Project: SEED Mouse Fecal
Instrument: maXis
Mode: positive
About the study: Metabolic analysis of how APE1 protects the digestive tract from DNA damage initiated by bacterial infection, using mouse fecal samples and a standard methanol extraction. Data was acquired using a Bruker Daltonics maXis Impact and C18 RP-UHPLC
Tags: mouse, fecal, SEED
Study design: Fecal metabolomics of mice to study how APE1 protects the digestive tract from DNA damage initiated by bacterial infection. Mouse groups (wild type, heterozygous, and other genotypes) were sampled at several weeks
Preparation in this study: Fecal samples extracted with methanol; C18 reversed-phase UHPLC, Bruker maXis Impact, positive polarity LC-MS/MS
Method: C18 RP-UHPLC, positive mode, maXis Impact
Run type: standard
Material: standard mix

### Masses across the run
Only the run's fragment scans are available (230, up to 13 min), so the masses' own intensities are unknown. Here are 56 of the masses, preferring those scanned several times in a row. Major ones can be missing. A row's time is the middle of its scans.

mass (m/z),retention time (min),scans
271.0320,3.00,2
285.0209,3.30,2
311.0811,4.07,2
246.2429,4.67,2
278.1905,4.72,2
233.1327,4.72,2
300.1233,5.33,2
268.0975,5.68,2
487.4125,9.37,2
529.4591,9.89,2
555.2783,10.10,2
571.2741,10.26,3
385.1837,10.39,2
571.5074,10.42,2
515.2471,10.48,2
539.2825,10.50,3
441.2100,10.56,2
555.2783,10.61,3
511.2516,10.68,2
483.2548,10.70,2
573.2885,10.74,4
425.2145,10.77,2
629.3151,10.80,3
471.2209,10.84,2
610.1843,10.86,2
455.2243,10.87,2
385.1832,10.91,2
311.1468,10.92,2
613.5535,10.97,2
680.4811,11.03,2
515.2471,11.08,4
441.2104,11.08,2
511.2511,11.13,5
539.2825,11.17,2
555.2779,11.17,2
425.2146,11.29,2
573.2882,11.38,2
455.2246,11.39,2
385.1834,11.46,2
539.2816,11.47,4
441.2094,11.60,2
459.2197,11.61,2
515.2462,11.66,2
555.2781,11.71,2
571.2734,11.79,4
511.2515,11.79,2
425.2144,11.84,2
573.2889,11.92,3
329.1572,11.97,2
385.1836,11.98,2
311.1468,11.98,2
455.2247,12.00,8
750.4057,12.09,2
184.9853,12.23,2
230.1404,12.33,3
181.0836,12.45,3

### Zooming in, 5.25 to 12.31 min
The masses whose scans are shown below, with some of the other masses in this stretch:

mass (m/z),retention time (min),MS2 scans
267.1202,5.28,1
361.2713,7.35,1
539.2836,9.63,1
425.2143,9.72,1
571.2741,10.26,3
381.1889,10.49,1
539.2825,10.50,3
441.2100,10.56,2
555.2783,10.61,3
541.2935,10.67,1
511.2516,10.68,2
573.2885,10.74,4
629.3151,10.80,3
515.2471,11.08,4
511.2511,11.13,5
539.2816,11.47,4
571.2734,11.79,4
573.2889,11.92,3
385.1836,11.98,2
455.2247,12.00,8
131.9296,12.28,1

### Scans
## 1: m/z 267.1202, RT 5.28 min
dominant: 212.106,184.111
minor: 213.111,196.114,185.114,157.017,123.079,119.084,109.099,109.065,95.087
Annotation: Ion formula probably C12H20NaO5+. This spectrum alone may not be enough to confirm it.
Assigned peaks: 109.065: C7H9O+; 95.087: C7H11+

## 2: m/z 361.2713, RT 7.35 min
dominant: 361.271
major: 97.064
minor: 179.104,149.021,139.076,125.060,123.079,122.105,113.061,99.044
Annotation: Tentative formulas, best first: C18H37N2O5+, score 0.13. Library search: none.

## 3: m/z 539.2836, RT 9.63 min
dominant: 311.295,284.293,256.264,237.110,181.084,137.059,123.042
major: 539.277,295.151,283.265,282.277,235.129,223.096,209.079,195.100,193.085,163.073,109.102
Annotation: Fragments with one fitting formula: 109.102 C8H13+. Formula: undetermined. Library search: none.

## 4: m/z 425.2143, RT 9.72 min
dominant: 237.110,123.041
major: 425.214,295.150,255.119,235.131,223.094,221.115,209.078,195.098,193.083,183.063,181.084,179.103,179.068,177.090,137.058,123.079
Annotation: Ion C20H34NaO8+, likely [M+Na]+ of C20H34O8; structure open. This scan alone may not settle the call.

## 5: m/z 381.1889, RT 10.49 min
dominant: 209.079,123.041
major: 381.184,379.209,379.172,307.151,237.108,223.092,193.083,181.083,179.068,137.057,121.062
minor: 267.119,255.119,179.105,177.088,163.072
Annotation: Ion formula probably C18H30NaO7+. This scan alone may not settle the call.

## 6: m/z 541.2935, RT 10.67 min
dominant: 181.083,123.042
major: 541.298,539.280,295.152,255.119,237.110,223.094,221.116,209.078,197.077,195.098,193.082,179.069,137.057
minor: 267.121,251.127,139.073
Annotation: Tentative formulas, best first: C27H45N2O7S+, score 0.15. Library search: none.

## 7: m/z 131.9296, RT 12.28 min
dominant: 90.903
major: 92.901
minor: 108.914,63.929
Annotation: Reads as inorganic or metal-containing ion. This scan alone may not settle the call.

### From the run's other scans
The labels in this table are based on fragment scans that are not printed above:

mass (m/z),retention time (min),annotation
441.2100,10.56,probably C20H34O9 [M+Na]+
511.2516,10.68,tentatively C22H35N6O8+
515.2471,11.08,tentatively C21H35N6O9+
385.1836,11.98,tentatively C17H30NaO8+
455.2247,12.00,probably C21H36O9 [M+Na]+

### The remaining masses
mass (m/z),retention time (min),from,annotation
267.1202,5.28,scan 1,tentatively C12H20NaO5+
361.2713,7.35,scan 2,unassigned
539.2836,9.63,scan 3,unassigned
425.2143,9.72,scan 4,probably C20H34O8 [M+Na]+
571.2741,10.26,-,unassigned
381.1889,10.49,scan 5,tentatively C18H30NaO7+
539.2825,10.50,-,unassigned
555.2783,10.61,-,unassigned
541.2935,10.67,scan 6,unassigned
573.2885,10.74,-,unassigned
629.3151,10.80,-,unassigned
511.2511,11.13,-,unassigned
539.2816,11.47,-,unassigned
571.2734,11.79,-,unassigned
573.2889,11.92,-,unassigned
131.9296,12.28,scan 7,probably an inorganic or metal-containing ion